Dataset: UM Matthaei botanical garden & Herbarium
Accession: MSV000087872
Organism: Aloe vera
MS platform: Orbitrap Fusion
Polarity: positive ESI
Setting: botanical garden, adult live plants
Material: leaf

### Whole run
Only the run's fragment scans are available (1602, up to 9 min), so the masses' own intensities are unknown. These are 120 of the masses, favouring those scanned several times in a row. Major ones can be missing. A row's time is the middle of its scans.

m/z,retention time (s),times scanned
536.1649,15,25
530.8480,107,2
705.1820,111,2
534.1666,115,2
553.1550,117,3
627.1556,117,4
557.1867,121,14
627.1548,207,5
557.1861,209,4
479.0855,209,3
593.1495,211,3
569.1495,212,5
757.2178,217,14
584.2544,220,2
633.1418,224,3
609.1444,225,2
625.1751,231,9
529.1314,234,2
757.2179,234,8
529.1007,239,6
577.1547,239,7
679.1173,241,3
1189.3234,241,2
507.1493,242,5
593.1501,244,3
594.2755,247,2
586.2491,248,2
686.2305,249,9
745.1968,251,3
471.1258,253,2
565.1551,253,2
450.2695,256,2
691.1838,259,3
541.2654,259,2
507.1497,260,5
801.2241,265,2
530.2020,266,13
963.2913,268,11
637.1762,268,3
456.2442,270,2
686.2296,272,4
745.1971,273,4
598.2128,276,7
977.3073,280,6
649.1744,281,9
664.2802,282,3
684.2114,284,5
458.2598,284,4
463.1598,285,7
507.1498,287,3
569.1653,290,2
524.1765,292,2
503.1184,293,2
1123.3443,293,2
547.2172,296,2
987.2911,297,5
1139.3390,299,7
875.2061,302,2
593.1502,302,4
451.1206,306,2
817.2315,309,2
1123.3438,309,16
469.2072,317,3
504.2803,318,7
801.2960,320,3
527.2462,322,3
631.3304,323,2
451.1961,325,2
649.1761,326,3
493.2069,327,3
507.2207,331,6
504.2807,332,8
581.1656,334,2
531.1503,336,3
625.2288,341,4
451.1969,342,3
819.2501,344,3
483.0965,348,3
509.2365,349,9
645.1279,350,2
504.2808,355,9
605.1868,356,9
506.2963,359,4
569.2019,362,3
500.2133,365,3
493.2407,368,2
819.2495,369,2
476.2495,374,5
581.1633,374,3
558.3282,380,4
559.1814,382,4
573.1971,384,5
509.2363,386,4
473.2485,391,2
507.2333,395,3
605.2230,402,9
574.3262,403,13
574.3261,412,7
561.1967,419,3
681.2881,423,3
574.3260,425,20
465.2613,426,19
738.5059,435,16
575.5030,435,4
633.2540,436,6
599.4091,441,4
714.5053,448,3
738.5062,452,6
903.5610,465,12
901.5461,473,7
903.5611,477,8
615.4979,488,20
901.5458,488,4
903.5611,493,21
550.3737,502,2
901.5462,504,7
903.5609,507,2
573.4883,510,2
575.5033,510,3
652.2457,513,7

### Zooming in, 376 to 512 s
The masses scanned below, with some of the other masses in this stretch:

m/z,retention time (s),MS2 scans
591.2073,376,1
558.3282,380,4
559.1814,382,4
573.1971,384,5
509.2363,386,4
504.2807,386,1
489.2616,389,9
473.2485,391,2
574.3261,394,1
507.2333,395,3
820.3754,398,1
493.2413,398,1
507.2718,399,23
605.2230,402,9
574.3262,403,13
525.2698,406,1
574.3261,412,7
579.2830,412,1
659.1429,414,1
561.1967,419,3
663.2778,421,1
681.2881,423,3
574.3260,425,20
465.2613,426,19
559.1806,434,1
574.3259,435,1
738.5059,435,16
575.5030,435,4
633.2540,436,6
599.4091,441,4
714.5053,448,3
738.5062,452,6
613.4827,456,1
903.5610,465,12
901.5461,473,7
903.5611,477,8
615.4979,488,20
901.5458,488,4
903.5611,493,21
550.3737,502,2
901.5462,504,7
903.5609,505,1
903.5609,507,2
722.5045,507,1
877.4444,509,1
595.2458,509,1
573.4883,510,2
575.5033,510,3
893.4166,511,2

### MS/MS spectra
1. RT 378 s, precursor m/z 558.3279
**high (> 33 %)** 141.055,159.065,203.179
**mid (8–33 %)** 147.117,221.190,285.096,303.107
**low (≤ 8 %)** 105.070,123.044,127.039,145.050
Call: C28H48NO10+; most likely C28H44O10 as [M+NH4]+. No structure assigned. Estimated probability 0.95.
Peaks:
105.070 = C8H9+
123.044 = C7H7O2+
127.039 = C6H7O3+
141.055 = C7H9O3+
145.050 = C6H9O4+
147.117 = C11H15+
159.065 = C7H11O4+
203.179 = C15H23+
221.190 = C15H25O+
285.096 = C13H17O7+
303.107 = C13H19O8+

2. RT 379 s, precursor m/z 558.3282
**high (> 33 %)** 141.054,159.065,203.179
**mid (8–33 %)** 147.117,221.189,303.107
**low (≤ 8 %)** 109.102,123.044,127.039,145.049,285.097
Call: C28H48NO10+; most likely C28H44O10 as [M+NH4]+. No structure assigned. Estimated probability 0.95.
Peaks:
109.102 = C8H13+
123.044 = C7H7O2+
127.039 = C6H7O3+
141.054 = C7H9O3+
145.049 = C6H9O4+
147.117 = C11H15+
159.065 = C7H11O4+
203.179 = C15H23+
221.189 = C15H25O+
285.097 = C13H17O7+
303.107 = C13H19O8+

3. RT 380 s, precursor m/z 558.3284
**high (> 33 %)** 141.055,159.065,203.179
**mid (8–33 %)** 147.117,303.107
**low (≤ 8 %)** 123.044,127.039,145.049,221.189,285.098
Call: C28H48NO10+; most likely C28H44O10 as [M+NH4]+. No structure assigned. Estimated probability 0.93.
Peaks:
123.044 = C7H7O2+
127.039 = C6H7O3+
141.055 = C7H9O3+
145.049 = C6H9O4+
147.117 = C11H15+
159.065 = C7H11O4+
203.179 = C15H23+
221.189 = C15H25O+
285.098 = C13H17O7+
303.107 = C13H19O8+

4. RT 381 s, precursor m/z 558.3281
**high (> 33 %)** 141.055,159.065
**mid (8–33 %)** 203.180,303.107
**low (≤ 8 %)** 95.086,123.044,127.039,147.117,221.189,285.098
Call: C28H48NO10+; most likely C28H44O10 as [M+NH4]+. No structure assigned. Estimated probability 0.94.
Peaks:
95.086 = C7H11+
123.044 = C7H7O2+
127.039 = C6H7O3+
141.055 = C7H9O3+
147.117 = C11H15+
159.065 = C7H11O4+
203.180 = C15H23+
221.189 = C15H25O+
285.098 = C13H17O7+
303.107 = C13H19O8+

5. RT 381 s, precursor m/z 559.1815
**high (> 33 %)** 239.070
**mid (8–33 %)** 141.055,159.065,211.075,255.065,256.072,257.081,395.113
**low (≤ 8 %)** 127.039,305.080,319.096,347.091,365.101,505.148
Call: The ion is C28H31O12+. Estimated probability 0.93.
Peaks:
127.039 = C6H7O3+
141.055 = C7H9O3+
159.065 = C7H11O4+
211.075 = C14H11O2+
239.070 = C15H11O3+
255.065 = C15H11O4+
257.081 = C15H13O4+
305.080 = C19H13O4+
319.096 = C20H15O4+
347.091 = C21H15O5+
365.101 = C21H17O6+
395.113 = C22H19O7+
505.148 = C28H25O9+ (loss of 3 H2O)

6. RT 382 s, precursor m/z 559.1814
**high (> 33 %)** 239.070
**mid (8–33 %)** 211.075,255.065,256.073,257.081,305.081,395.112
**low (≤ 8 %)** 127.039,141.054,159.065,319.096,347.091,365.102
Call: The ion is C28H31O12+. Estimated probability 0.93.
Peaks:
127.039 = C6H7O3+
141.054 = C7H9O3+
159.065 = C7H11O4+
211.075 = C14H11O2+
239.070 = C15H11O3+
255.065 = C15H11O4+
257.081 = C15H13O4+
305.081 = C19H13O4+
319.096 = C20H15O4+
347.091 = C21H15O5+
365.102 = C21H17O6+
395.112 = C22H19O7+

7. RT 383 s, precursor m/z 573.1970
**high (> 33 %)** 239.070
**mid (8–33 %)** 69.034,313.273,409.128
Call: Best ion formula, uncertain: C29H33O12+. Estimated probability 0.64.
Peaks:
69.034 = C4H5O+
239.070 = C15H11O3+
409.128 = C23H21O7+

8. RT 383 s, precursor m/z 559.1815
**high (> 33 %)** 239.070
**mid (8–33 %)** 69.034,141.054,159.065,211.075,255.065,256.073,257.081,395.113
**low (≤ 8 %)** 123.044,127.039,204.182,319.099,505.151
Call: The ion is C28H31O12+. Estimated probability 0.93.
Peaks:
69.034 = C4H5O+
123.044 = C7H7O2+
127.039 = C6H7O3+
141.054 = C7H9O3+
159.065 = C7H11O4+
211.075 = C14H11O2+
239.070 = C15H11O3+
255.065 = C15H11O4+
256.073 = C15H12O4+•
257.081 = C15H13O4+
395.113 = C22H19O7+
505.151 = C28H25O9+ (loss of 3 H2O)

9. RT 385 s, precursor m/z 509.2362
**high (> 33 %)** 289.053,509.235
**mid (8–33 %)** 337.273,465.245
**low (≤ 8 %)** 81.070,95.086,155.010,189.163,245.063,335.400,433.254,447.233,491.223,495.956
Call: C24H38NaO10+; most likely C24H38O10 as [M+Na]+. No structure assigned. Estimated probability 0.97.
Peaks:
81.070 = C6H9+
95.086 = C7H11+
189.163 = C14H21+
245.063 = C8H14NaO7+
289.053 = C9H14NaO9+
465.245 = C23H38NaO8+ (loss of CO2)
509.235 = precursor

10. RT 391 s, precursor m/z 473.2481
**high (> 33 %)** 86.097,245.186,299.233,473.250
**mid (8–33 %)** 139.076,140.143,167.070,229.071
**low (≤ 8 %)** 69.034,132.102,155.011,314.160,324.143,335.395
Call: Small ions: 140.143 C9H18N+, 132.102 C6H14NO2+, 86.097 C5H12N+, 69.034 C4H5O+. Often a marker: 86.097 (leucine or isoleucine immonium); isomers are possible. Ranked ion formulas (unconfirmed): C22H37N2O9+, score 0.43. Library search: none.

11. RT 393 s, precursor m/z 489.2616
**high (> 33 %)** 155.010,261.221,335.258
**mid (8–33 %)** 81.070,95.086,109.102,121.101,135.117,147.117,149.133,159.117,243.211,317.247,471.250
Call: Best ion formula, uncertain: C24H42O8P+. Estimated probability 0.79.
Peaks:
81.070 = C6H9+
95.086 = C7H11+
109.102 = C8H13+
121.101 = C9H13+
135.117 = C10H15+
147.117 = C11H15+
149.133 = C11H17+
155.010 = C3H8O5P+
159.117 = C12H15+
243.211 = C18H27+
261.221 = C18H29O+
317.247 = C21H33O2+
335.258 = C21H35O3+
471.250 = C24H40O7P+ (loss of H2O)

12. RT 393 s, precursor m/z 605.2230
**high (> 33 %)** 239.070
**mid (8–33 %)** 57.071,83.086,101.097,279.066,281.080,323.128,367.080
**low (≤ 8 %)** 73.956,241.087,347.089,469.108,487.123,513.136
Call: C30H37O13+; most likely C30H36O13 as [M+H]+. No structure assigned. Estimated probability 0.84.
Peaks:
57.071 = C4H9+
83.086 = C6H11+
101.097 = C6H13O+
239.070 = C15H11O3+
241.087 = C15H13O3+
279.066 = C17H11O4+
281.080 = C17H13O4+
323.128 = C20H19O4+
367.080 = C20H15O7+
487.123 = C24H23O11+

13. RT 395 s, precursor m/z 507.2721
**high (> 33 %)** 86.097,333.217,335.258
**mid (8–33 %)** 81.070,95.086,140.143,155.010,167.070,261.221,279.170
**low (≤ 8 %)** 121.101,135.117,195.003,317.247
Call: Small ions: 140.143 C9H18N+, 135.117 C10H15+, 121.101 C9H13+, 95.086 C7H11+, 86.097 C5H12N+, 81.070 C6H9+. Often a marker: 86.097 (leucine or isoleucine immonium); isomers are possible. No confident formula. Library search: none.

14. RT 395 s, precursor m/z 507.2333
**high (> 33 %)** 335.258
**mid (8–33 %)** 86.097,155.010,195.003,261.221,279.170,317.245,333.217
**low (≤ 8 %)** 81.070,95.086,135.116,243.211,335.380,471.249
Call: Small ions: 135.116 C10H15+, 95.086 C7H11+, 86.097 C5H12N+. No confident formula. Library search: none.

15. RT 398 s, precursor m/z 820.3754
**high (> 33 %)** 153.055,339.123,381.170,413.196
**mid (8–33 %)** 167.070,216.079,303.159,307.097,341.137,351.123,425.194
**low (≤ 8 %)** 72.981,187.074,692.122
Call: Best ion formula, uncertain: C41H58NO16+. Estimated probability 0.56.
Peaks:
153.055 = C8H9O3+
167.070 = C9H11O3+
303.159 = C18H23O4+
307.097 = C19H15O4+
339.123 = C20H19O5+
341.137 = C20H21O5+
351.123 = C21H19O5+
381.170 = C23H25O5+
413.196 = C24H29O6+

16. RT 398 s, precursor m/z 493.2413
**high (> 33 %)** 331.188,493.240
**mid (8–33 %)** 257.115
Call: Best ion formula, uncertain: C24H38NaO9+. Estimated probability 0.83.
Peaks:
257.115 = C14H18NaO3+
331.188 = C18H28NaO4+
493.240 = precursor

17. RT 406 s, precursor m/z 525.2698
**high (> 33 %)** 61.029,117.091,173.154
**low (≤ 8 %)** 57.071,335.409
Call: Ranked ion formulas (unconfirmed): C27H41O10+, score 0.79. The first would be C27H40O10 as [M+H]+. Under C27H41O10+: fragment formulas: 173.154 C10H21O2+, 117.091 C6H13O2+, 61.029 C2H5O2+, 57.071 C4H9+. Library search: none.

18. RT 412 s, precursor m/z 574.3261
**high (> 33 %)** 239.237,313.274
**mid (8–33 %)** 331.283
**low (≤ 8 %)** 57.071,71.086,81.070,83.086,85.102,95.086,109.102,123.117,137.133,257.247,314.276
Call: A weak lead: SQMG 16:0, C25H48O11S, [M+NH4]+. Estimated probability 0.58.
Peaks:
57.071 = C4H9+
71.086 = C5H11+
81.070 = C6H9+
83.086 = C6H11+
85.102 = C6H13+
95.086 = C7H11+
109.102 = C8H13+
123.117 = C9H15+
137.133 = C10H17+
239.237 = C16H31O+
257.247 = C16H33O2+
313.274 = C19H37O3+

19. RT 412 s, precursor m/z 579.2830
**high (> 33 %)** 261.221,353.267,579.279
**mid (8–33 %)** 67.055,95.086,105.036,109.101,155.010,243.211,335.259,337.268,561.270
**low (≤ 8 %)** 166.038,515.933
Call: Appears at about the same time as scan 18, and the two masses fit one molecule, C25H48O11S, as [M+NH4]+ there and [M+Na]+ here. A weak lead: SQMG 16:0, C25H48O11S, [M+Na]+. A better scan would help confirm this. Estimated probability 0.51.
Peaks:
67.055 = C5H7+
95.086 = C7H11+
109.101 = C8H13+
243.211 = C18H27+
261.221 = C18H29O+
353.267 = C19H38NaO4+
561.270 = C25H46NaO10S+ (loss of H2O)
579.279 = precursor

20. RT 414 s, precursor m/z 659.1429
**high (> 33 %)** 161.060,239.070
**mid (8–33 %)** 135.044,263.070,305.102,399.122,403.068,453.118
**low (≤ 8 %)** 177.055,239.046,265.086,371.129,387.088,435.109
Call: Ranked ion formulas (unconfirmed): C21H32N4O18P+, score 0.11. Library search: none.

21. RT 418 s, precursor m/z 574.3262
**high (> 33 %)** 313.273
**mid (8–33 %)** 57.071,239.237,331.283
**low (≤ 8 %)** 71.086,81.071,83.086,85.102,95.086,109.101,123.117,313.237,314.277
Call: A weak lead: SQMG 16:0, C25H48O11S, [M+NH4]+. Estimated probability 0.58.
Peaks:
57.071 = C4H9+
71.086 = C5H11+
81.071 = C6H9+
83.086 = C6H11+
85.102 = C6H13+
95.086 = C7H11+
109.101 = C8H13+
123.117 = C9H15+
239.237 = C16H31O+
313.237 = C18H33O4+
313.273 = C19H37O3+
331.283 = C19H39O4+

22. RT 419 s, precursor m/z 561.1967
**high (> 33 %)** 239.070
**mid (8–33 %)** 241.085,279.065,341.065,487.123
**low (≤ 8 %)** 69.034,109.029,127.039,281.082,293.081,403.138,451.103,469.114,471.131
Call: C28H33O12+; most likely C28H32O12 as [M+H]+. No structure assigned. Estimated probability 0.98.
Peaks:
69.034 = C4H5O+
109.029 = C6H5O2+
127.039 = C6H7O3+
239.070 = C15H11O3+
241.085 = C15H13O3+
279.065 = C17H11O4+
281.082 = C17H13O4+
293.081 = C18H13O4+
341.065 = C18H13O7+
403.138 = C21H23O8+
471.131 = C24H23O10+ (loss of C4H10O2)
487.123 = C24H23O11+ (loss of C4H10O)

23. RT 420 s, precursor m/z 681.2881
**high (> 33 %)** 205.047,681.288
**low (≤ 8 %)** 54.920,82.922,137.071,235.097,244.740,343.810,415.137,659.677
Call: Best ion formula, uncertain: C35H46NaO12+. Estimated probability 0.52.
Peaks:
205.047 = C9H10NaO4+
235.097 = C13H15O4+
681.288 = precursor

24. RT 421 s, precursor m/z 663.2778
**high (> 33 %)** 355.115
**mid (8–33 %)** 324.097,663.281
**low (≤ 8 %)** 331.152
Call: Best ion formula, uncertain: C35H44NaO11+. This ion alone may not settle the call. Estimated probability 0.74.
Peaks:
324.097 = C17H17NaO5+•
331.152 = C17H24NaO5+
355.115 = C18H20NaO6+
663.281 = precursor

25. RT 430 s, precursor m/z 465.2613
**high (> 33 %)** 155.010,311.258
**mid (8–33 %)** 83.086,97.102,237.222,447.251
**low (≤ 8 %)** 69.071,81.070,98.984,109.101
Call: A weak lead: LPG 16:1, C22H43O9P, [M+H-H2O]+. Estimated probability 0.61.
Peaks:
69.071 = C5H9+
81.070 = C6H9+
83.086 = C6H11+
97.102 = C7H13+
98.984 = H4O4P+
109.101 = C8H13+
155.010 = C3H8O5P+
237.222 = C16H29O+
311.258 = C19H35O3+
447.251 = C22H40O7P+ (loss of H2O)

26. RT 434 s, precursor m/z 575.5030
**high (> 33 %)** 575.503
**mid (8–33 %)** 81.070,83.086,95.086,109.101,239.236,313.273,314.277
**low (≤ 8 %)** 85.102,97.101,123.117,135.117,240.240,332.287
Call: Best ion formula, uncertain: C37H67O4+. Estimated probability 0.81.
Peaks:
81.070 = C6H9+
83.086 = C6H11+
85.102 = C6H13+
95.086 = C7H11+
97.101 = C7H13+
109.101 = C8H13+
123.117 = C9H15+
135.117 = C10H15+
239.236 = C16H31O+
313.273 = C19H37O3+
575.503 = precursor

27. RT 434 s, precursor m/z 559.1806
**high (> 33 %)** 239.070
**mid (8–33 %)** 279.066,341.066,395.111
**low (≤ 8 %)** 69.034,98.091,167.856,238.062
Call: Ion C28H31O12+; neutral C28H30O12, RDBE 14; structure open.
Peaks:
69.034 = C4H5O+
239.070 = C15H11O3+
279.066 = C17H11O4+
341.066 = C18H13O7+
395.111 = C22H19O7+

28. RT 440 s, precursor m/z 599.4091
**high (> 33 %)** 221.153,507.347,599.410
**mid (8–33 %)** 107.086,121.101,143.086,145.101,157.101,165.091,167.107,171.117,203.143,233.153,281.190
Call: The ion is C40H55O4+. Estimated probability 0.95. Likely class: Prenol lipids.
Peaks:
107.086 = C8H11+
121.101 = C9H13+
143.086 = C11H11+
145.101 = C11H13+
157.101 = C12H13+
165.091 = C10H13O2+
167.107 = C10H15O2+
171.117 = C13H15+
203.143 = C14H19O+
221.153 = C14H21O2+
233.153 = C15H21O2+
281.190 = C20H25O+
507.347 = C33H47O4+ (loss of C7H8)
599.410 = precursor

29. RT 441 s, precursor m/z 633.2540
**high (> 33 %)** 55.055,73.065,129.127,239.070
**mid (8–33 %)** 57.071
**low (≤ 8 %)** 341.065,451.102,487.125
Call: Ranked ion formulas (unconfirmed): C32H41O13+, score 0.75. The first would be C32H40O13 as [M+H]+. Under C32H41O13+: peaks explained: 487.125 C24H23O11+, 341.065 C18H13O7+, 239.070 C15H11O3+, 129.127 C8H17O+, 73.065 C4H9O+, 57.071 C4H9+, 55.055 C4H7+. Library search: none.

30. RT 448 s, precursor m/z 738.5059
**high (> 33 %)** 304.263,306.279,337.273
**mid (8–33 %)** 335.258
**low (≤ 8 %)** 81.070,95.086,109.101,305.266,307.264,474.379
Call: C41H73NO8P+; most likely C41H72NO8P as [M+H]+. No structure assigned. Estimated probability 0.99. Likely class: Glycerophospholipids.
Peaks:
81.070 = C6H9+
95.086 = C7H11+
109.101 = C8H13+
304.263 = C20H34NO+
306.279 = C20H36NO+
307.264 = C20H35O2+
335.258 = C21H35O3+
337.273 = C21H37O3+

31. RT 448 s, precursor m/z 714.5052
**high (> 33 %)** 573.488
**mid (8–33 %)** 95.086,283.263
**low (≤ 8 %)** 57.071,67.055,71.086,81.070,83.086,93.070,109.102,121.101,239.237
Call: phosphatidylethanolamine; PE 34:3; C39H72NO8P; [M+H]+. Only the total of carbons and double bonds is known.
Peaks:
57.071 = C4H9+
67.055 = C5H7+
71.086 = C5H11+
81.070 = C6H9+
83.086 = C6H11+
93.070 = C7H9+
95.086 = C7H11+
109.102 = C8H13+
121.101 = C9H13+
239.237 = C16H31O+
283.263 = C18H35O2+
573.488 = C37H65O4+

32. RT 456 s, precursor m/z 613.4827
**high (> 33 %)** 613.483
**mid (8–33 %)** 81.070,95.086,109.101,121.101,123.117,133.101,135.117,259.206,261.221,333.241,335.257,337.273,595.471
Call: C39H65O5+; most likely C39H64O5 as [M+H]+. No structure assigned. Estimated probability 0.98.
Peaks:
81.070 = C6H9+
95.086 = C7H11+
109.101 = C8H13+
121.101 = C9H13+
123.117 = C9H15+
133.101 = C10H13+
135.117 = C10H15+
259.206 = C18H27O+
261.221 = C18H29O+
335.257 = C21H35O3+
337.273 = C21H37O3+
595.471 = C39H63O4+ (loss of H2O)
613.483 = precursor

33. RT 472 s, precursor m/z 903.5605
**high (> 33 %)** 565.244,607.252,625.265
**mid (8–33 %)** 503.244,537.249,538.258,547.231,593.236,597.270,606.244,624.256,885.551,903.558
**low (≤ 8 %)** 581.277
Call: Tentatively C=Cc1c(C)c2cc3nc(c4c5nc(cc6[nH]c(cc1[nH]2)c(C)c6CC)C(C)=C5C(=O)OC4(O)C(=O)OC)C(CCC(=O)OCC=C(C)CCCC(C)CCCC(C)CCCC(C)C)C3C or a related isomer (C55H74N4O7, [M+H]+). Estimated probability 0.61.
Peaks:
537.249 = C32H33N4O4+
547.231 = C30H33N3O7+•
565.244 = C33H33N4O5+
581.277 = C34H37N4O5+
597.270 = C34H37N4O6+
624.256 = C35H36N4O7+•
625.265 = C35H37N4O7+
885.551 = C55H73N4O6+ (loss of H2O)
903.558 = precursor

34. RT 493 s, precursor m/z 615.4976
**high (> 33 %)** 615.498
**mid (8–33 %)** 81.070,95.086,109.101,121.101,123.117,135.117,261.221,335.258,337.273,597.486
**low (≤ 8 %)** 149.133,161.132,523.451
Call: The ion is C39H67O5+. Estimated probability 0.99. Likely class: Glycerolipids.
Peaks:
81.070 = C6H9+
95.086 = C7H11+
109.101 = C8H13+
121.101 = C9H13+
123.117 = C9H15+
135.117 = C10H15+
149.133 = C11H17+
161.132 = C12H17+
261.221 = C18H29O+
335.258 = C21H35O3+
337.273 = C21H37O3+
523.451 = C36H59O2+ (loss of C3H8O3)
597.486 = C39H65O4+ (loss of H2O)
615.498 = precursor

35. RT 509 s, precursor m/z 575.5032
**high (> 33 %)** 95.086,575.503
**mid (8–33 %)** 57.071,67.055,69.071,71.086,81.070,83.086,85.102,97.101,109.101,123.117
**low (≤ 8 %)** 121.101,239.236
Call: C37H67O4+; most likely C37H68O5 as [M+H-H2O]+. No structure assigned. Estimated probability 0.95.
Peaks:
57.071 = C4H9+
67.055 = C5H7+
69.071 = C5H9+
71.086 = C5H11+
81.070 = C6H9+
83.086 = C6H11+
85.102 = C6H13+
95.086 = C7H11+
97.101 = C7H13+
109.101 = C8H13+
121.101 = C9H13+
123.117 = C9H15+
239.236 = C16H31O+
575.503 = precursor

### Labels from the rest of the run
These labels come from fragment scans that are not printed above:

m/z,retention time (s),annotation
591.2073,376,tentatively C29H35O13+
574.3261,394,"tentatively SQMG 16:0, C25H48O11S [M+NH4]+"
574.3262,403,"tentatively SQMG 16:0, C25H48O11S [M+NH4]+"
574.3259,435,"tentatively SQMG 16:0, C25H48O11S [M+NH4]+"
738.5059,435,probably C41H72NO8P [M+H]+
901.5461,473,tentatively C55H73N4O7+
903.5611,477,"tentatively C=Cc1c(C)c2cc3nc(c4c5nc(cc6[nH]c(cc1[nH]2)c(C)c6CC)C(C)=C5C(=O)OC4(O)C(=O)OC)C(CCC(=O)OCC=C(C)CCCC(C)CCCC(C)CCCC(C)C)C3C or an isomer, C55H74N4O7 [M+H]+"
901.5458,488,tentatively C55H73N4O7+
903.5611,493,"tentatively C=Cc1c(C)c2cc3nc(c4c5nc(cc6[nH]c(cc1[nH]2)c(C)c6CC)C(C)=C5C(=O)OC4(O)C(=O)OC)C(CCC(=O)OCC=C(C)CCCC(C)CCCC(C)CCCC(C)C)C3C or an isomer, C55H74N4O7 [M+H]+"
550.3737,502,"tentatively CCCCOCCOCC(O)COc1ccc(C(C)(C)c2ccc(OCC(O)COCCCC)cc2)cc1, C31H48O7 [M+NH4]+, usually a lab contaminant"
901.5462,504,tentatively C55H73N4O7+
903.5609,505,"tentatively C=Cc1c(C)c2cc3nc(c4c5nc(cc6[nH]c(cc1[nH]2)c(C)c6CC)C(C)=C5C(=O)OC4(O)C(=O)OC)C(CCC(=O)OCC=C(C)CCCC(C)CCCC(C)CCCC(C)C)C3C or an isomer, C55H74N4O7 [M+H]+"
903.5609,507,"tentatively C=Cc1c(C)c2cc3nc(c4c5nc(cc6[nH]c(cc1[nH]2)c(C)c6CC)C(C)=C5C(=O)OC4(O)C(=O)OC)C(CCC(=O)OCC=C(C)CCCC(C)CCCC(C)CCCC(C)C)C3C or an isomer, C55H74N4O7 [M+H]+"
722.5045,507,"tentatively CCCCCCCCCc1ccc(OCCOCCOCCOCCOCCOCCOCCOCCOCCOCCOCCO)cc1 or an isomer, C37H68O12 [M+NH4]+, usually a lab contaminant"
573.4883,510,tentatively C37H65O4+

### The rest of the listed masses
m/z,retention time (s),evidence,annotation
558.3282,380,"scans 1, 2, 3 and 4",probably C28H44O10 [M+NH4]+
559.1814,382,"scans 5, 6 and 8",C28H31O12+
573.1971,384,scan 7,tentatively C29H33O12+
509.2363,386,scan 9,probably C24H38O10 [M+Na]+
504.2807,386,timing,probably [M+NH4]+ of the molecule that gives 509.2363 (C24H38O10)
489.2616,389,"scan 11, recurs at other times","tentatively C24H42O8P+ (perhaps background, or a peak's tail)"
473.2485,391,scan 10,no label
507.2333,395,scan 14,no label
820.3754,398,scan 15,tentatively C41H58NO16+
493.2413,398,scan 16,tentatively C24H38NaO9+
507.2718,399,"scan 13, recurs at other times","no label (perhaps background, or a peak's tail)"
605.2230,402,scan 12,probably C30H36O13 [M+H]+
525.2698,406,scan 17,no label
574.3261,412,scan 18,"tentatively SQMG 16:0, C25H48O11S [M+NH4]+"
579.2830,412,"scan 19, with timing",probably [M+Na]+ of the molecule that gives 574.3261 (tentatively SQMG 16:0)
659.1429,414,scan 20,no label
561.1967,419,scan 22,probably C28H32O12 [M+H]+
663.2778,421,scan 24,tentatively C35H44NaO11+
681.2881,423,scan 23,tentatively C35H46NaO12+
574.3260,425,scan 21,"tentatively SQMG 16:0, C25H48O11S [M+NH4]+"
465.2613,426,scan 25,"tentatively LPG 16:1, C22H43O9P [M+H-H2O]+"
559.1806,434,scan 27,C28H31O12+
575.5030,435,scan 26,tentatively C37H67O4+
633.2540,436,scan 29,no label
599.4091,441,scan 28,C40H55O4+
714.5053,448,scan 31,"PE 34:3, C39H72NO8P [M+H]+"
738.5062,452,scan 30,probably C41H72NO8P [M+H]+
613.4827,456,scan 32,probably C39H64O5 [M+H]+
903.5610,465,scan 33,"tentatively C=Cc1c(C)c2cc3nc(c4c5nc(cc6[nH]c(cc1[nH]2)c(C)c6CC)C(C)=C5C(=O)OC4(O)C(=O)OC)C(CCC(=O)OCC=C(C)CCCC(C)CCCC(C)CCCC(C)C)C3C or an isomer, C55H74N4O7 [M+H]+"
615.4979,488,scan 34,C39H67O5+
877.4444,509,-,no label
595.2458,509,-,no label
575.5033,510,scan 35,probably C37H68O5 [M+H-H2O]+
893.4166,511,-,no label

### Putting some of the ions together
- At 386 s, 2 masses probably come from one molecule, C24H38O10: 509.2363 [M+Na]+ and 504.2807 [M+NH4]+.
- At 412 s, 2 masses probably come from one molecule, tentatively SQMG 16:0 (C25H48O11S): 574.3261 [M+NH4]+ and 579.2830 [M+Na]+.